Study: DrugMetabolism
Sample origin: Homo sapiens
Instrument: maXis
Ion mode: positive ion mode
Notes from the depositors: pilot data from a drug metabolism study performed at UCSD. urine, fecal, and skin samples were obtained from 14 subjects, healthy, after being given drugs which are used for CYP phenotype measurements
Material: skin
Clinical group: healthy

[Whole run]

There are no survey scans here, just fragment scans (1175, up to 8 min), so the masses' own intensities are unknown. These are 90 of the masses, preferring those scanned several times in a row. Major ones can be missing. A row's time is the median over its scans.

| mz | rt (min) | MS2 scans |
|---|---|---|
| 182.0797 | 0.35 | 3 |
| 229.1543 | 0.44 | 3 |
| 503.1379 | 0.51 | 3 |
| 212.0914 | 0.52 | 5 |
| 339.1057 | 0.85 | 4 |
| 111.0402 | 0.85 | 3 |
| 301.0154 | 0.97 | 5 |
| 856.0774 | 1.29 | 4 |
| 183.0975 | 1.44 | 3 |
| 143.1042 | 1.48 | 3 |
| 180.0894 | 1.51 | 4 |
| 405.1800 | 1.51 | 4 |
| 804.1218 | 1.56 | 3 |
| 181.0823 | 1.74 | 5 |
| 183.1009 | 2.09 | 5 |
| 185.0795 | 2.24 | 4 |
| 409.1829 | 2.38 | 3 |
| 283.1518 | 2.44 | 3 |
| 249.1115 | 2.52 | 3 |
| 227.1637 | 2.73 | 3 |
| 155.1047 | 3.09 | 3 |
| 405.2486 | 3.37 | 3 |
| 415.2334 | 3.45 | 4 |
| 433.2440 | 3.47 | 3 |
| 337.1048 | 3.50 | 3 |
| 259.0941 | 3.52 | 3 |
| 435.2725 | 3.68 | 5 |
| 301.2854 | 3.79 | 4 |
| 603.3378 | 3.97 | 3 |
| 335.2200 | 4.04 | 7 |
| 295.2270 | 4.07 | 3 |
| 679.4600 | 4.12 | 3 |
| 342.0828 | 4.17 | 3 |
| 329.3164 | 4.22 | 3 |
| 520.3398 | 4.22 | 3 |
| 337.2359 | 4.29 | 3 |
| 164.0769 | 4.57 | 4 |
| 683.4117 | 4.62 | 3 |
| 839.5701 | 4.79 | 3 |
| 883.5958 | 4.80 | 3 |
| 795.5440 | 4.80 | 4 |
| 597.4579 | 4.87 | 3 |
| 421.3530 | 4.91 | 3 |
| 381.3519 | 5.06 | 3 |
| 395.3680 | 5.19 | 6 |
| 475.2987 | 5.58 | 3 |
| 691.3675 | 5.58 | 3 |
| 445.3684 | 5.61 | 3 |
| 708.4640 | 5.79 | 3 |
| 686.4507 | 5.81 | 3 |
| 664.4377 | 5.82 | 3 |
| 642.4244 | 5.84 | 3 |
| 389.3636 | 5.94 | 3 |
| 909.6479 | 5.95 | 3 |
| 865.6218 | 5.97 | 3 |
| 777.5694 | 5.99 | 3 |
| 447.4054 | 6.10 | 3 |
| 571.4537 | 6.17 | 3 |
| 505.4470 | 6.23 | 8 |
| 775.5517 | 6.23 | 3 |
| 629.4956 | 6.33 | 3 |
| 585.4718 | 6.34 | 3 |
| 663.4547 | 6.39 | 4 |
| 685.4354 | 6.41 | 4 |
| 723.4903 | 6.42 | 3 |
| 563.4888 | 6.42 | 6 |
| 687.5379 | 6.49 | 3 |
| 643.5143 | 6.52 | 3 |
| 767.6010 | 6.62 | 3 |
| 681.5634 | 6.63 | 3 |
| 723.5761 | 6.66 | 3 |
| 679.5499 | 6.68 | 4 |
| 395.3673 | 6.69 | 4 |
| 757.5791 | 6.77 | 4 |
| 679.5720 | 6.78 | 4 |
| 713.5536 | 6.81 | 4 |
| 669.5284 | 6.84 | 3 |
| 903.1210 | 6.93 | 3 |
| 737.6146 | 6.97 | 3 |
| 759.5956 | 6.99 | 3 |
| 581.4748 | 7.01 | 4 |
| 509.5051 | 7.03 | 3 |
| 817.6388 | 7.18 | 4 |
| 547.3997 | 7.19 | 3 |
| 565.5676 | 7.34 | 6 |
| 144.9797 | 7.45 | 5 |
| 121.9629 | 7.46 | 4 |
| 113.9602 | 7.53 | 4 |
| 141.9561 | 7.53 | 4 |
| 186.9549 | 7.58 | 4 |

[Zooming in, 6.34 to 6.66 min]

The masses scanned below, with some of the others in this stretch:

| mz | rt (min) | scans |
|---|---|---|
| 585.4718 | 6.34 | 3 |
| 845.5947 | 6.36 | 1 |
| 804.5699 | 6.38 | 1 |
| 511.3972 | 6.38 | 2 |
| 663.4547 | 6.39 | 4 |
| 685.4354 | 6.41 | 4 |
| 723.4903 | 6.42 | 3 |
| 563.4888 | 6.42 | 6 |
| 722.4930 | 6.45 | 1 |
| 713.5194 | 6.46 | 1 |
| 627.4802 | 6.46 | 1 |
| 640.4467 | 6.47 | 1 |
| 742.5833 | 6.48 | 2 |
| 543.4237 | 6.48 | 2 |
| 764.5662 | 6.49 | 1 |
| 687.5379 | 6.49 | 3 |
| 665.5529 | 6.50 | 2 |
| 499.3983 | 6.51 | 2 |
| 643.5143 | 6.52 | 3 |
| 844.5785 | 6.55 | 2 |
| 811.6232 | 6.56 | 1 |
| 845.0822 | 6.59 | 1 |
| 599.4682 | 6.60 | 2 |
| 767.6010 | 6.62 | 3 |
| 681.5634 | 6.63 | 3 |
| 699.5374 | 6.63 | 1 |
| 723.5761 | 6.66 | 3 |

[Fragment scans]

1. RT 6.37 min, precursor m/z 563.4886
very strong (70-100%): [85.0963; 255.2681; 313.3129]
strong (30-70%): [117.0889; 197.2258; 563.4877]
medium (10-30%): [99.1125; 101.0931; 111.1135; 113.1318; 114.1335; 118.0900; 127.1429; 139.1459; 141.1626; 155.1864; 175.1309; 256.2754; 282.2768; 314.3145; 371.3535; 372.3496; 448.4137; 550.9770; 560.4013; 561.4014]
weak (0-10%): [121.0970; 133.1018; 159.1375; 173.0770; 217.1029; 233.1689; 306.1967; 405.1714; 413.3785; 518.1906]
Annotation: Likely formula C32H66O7 ([M+H]+, ion C32H67O7+).

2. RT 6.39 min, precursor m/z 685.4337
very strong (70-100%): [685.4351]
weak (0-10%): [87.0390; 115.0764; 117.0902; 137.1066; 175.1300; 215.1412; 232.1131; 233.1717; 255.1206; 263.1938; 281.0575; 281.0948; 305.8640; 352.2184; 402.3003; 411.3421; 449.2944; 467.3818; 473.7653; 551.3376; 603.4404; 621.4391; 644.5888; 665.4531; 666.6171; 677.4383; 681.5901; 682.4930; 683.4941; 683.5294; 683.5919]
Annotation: Ion formula C42H63NaO4P+; adduct and structure open. This ion alone may not settle the call.

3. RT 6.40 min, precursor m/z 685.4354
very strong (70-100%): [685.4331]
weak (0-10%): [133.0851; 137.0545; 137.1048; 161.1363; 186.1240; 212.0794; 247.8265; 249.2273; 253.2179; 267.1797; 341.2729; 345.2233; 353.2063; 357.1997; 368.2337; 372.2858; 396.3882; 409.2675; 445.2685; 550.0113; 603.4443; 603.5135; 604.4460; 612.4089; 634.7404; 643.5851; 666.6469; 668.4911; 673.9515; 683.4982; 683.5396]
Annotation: Best ion formula, uncertain: C42H63NaO4P+. This ion alone may not settle the call.

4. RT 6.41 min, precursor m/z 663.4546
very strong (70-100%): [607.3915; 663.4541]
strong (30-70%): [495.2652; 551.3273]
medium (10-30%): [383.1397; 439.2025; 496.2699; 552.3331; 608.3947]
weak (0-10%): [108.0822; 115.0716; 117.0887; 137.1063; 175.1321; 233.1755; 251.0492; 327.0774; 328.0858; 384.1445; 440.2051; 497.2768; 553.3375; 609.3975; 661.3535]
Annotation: Neutral formula C42H63O4P ([M+H]+); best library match Tris(2,4-di-tert-butylphenyl)phosphate, SMILES CC(C)(C)c1ccc(OP(=O)(Oc2ccc(C(C)(C)C)cc2C(C)(C)C)Oc2ccc(C(C)(C)C)cc2C(C)(C)C)c(C(C)(C)C)c1.

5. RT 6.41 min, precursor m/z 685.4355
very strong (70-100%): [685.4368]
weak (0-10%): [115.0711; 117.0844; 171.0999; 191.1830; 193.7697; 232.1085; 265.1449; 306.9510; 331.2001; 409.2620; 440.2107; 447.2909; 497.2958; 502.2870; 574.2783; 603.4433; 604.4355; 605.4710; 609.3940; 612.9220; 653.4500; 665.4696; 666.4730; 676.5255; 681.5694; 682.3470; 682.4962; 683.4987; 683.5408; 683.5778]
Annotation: Comes out with scan 4, and the two masses fit one molecule, C42H63O4P, as [M+H]+ there and [M+Na]+ here. That would make the ion C42H63NaO4P+.

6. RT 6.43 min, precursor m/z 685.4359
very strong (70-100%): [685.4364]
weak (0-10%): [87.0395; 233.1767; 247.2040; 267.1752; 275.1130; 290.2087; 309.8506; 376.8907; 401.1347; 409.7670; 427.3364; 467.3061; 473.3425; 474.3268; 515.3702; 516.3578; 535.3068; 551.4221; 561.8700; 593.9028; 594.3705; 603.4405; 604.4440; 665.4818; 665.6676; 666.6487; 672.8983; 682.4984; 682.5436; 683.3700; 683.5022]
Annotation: Appears at about the same time as scan 4, and together they fit one molecule, C42H63O4P, as [M+H]+ there and [M+Na]+ here. That would make the ion C42H63NaO4P+.

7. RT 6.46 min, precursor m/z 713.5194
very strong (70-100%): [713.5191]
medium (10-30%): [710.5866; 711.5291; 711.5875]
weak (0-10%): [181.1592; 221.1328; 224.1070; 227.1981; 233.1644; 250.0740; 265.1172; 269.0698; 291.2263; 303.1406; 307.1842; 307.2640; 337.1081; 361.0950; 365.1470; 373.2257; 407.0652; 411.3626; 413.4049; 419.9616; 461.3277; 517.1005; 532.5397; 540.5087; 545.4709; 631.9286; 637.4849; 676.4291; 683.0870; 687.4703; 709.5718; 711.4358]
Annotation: Best ion formula, uncertain: C38H74NaO10+. This ion alone may not settle the call.

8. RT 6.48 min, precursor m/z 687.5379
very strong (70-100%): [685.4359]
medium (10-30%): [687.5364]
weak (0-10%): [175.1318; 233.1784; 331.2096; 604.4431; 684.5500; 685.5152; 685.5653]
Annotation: Best ion formula, uncertain: C37H76NaO9+. This ion alone may not settle the call.

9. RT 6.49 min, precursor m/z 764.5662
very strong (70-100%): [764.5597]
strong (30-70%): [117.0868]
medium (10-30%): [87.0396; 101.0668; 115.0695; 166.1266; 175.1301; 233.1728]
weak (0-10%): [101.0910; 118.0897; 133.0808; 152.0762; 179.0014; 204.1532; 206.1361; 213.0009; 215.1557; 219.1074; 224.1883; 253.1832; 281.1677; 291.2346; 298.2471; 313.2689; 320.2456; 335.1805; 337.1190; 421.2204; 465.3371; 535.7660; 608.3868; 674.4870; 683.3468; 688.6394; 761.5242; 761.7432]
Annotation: Ion formula C42H79NNaO9+; adduct and structure open. This ion alone may not settle the call.

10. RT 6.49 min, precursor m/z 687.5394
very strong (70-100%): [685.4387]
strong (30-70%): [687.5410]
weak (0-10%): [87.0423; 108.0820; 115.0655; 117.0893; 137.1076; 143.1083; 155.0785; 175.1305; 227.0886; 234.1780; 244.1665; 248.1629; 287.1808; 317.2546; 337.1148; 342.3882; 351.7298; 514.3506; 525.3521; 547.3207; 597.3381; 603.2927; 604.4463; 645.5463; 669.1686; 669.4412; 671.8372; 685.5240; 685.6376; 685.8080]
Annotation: Best ion formula, uncertain: C37H76NaO9+. This ion alone may not settle the call.

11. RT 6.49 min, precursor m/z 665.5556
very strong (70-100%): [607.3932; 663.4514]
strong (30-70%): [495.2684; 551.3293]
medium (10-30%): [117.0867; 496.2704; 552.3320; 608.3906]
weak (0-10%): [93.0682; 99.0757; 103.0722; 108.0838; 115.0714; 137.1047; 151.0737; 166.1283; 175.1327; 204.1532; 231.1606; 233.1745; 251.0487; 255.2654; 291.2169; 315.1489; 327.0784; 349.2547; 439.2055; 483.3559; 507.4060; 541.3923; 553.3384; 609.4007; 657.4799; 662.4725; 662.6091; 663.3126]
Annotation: Peaks explained: 233.1745 C12H25O4+, 175.1327 C9H19O3+. Best ion formula, uncertain: C37H77O9+. Some main peaks are unassigned, so the spectrum may be mixed.

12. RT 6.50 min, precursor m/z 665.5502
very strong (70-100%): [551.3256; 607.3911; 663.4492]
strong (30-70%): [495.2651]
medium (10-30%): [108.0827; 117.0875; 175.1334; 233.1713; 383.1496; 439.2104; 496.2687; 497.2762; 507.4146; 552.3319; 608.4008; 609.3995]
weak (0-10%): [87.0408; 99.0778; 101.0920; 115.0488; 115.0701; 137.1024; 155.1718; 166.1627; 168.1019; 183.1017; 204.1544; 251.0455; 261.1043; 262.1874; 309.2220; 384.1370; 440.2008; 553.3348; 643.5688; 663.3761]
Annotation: Best ion formula, uncertain: C37H77O9+. Some main peaks are unassigned, so the spectrum may be mixed.

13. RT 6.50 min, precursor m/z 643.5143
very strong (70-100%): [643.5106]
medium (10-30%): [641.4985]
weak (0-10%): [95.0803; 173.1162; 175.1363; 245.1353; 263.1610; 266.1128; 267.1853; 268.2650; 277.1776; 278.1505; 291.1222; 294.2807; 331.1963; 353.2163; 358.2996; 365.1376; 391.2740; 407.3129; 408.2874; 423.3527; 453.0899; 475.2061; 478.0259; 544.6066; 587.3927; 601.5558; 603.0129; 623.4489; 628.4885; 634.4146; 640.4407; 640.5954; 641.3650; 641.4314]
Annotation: Best ion formula, uncertain: C36H69N2O7+. What was isolated is the M+2 isotope of that ion.

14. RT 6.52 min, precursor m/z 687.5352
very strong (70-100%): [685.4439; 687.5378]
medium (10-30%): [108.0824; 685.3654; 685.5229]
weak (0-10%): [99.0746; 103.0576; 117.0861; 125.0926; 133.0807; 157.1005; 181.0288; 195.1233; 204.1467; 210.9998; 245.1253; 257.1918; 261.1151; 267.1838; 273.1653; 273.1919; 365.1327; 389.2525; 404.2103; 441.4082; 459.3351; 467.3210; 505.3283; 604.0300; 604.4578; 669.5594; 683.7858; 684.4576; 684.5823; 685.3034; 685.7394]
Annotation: Best ion formula, uncertain: C37H76NaO9+. This ion alone may not settle the call.

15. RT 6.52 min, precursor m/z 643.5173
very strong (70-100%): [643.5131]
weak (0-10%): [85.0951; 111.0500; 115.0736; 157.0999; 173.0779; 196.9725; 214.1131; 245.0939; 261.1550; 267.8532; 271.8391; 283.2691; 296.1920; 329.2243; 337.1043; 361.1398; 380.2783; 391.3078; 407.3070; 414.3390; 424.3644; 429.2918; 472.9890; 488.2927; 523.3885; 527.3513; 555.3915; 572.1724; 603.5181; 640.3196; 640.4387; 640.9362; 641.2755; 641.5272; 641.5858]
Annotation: Best ion formula, uncertain: C36H69N2O7+. What was isolated is the M+2 isotope of that ion.

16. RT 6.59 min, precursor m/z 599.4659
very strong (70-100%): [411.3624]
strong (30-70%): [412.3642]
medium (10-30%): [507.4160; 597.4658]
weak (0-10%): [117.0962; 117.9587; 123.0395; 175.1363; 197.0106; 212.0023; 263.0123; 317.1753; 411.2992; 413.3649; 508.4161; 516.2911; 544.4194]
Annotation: Likely formula C38H62O5 ([M+H]+, ion C38H63O5+). (p = 0.75).
Chance of each structure for C38H62O5 [M+H]+:
- CCC(CCC(C)C1CCC2C3C(=O)C=C4CC(OC(=O)CCCCCCCC(=O)O)CCC4(C)C3CCC12C)C(C)C (in silico) (0.18)
- other (0.82)

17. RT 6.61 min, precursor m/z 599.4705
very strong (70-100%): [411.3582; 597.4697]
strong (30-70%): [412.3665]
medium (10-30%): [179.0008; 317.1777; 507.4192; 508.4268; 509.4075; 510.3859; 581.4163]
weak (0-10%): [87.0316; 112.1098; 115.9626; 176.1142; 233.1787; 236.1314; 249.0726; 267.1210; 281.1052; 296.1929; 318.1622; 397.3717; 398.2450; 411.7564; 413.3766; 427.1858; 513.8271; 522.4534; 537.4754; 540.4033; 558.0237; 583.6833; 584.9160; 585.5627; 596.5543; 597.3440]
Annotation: Best ion formula, uncertain: C38H63O5+. This scan alone may not settle the call. (p = 0.72).
Chance of each structure for C38H62O5 [M+H]+:
- CCC(CCC(C)C1CCC2C3C(=O)C=C4CC(OC(=O)CCCCCCCC(=O)O)CCC4(C)C3CCC12C)C(C)C (in silico) (0.10)
- other (0.90)

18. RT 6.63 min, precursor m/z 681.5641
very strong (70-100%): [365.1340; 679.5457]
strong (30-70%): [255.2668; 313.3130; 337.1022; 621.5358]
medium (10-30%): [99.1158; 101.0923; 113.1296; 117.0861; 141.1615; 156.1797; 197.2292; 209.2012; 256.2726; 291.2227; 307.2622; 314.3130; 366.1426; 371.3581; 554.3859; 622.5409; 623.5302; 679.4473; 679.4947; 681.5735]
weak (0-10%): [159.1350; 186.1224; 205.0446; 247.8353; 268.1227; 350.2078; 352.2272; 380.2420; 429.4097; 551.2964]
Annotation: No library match. No formula scored well. Neutral losses: C2H4O2 to 621.5358. Small ions: 141.1615 C10H21+, 99.1158 C7H15+.

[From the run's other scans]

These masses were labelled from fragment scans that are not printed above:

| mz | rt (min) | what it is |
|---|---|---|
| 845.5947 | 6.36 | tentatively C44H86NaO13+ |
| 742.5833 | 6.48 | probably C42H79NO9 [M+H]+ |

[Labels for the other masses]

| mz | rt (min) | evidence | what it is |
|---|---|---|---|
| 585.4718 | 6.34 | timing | probably [M+Na]+ of the molecule that gives 563.4888 (C32H66O7) |
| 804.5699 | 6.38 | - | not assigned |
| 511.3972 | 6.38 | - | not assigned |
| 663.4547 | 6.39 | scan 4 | putatively Tris(2,4-di-tert-butylphenyl)phosphate, C42H63O4P [M+H]+, usually a lab contaminant |
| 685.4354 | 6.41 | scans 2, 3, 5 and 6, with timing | probably [M+Na]+ of the molecule that gives 663.4547 (putatively Tris(2,4-di-tert-butylphenyl)phosphate), usually a lab contaminant |
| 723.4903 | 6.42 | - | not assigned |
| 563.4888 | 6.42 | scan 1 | probably C32H66O7 [M+H]+ |
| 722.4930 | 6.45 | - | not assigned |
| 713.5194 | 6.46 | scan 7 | tentatively C38H74NaO10+ |
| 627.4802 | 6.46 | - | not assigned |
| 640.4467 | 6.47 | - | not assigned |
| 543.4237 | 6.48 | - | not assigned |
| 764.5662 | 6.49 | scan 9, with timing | probably [M+Na]+ of the molecule that gives 742.5833 (C42H79NO9) |
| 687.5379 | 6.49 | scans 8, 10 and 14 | tentatively C37H76NaO9+ |
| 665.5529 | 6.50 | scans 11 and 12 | tentatively C37H77O9+ (the spectrum may be mixed) |
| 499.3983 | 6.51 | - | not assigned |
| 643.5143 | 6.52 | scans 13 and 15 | perhaps an isotope peak of C36H69N2O7+ |
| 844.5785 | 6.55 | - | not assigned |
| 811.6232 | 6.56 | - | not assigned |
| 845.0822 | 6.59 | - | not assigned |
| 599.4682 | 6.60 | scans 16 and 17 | probably C38H62O5 [M+H]+ |
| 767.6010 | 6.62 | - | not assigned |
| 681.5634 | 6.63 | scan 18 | not assigned |
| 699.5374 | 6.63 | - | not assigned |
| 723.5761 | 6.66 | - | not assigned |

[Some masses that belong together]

- At 6.39 min, 2 masses probably come from one molecule, putatively Tris(2,4-di-tert-butylphenyl)phosphate (C42H63O4P), usually a lab contaminant: 663.4547 [M+H]+ and 685.4354 [M+Na]+.
- At 6.42 min, 2 masses probably come from one molecule, C32H66O7: 563.4888 [M+H]+ and 585.4718 [M+Na]+.
- At 6.48 min, 2 masses probably come from one molecule, C42H79NO9: 742.5833 [M+H]+ and 764.5662 [M+Na]+.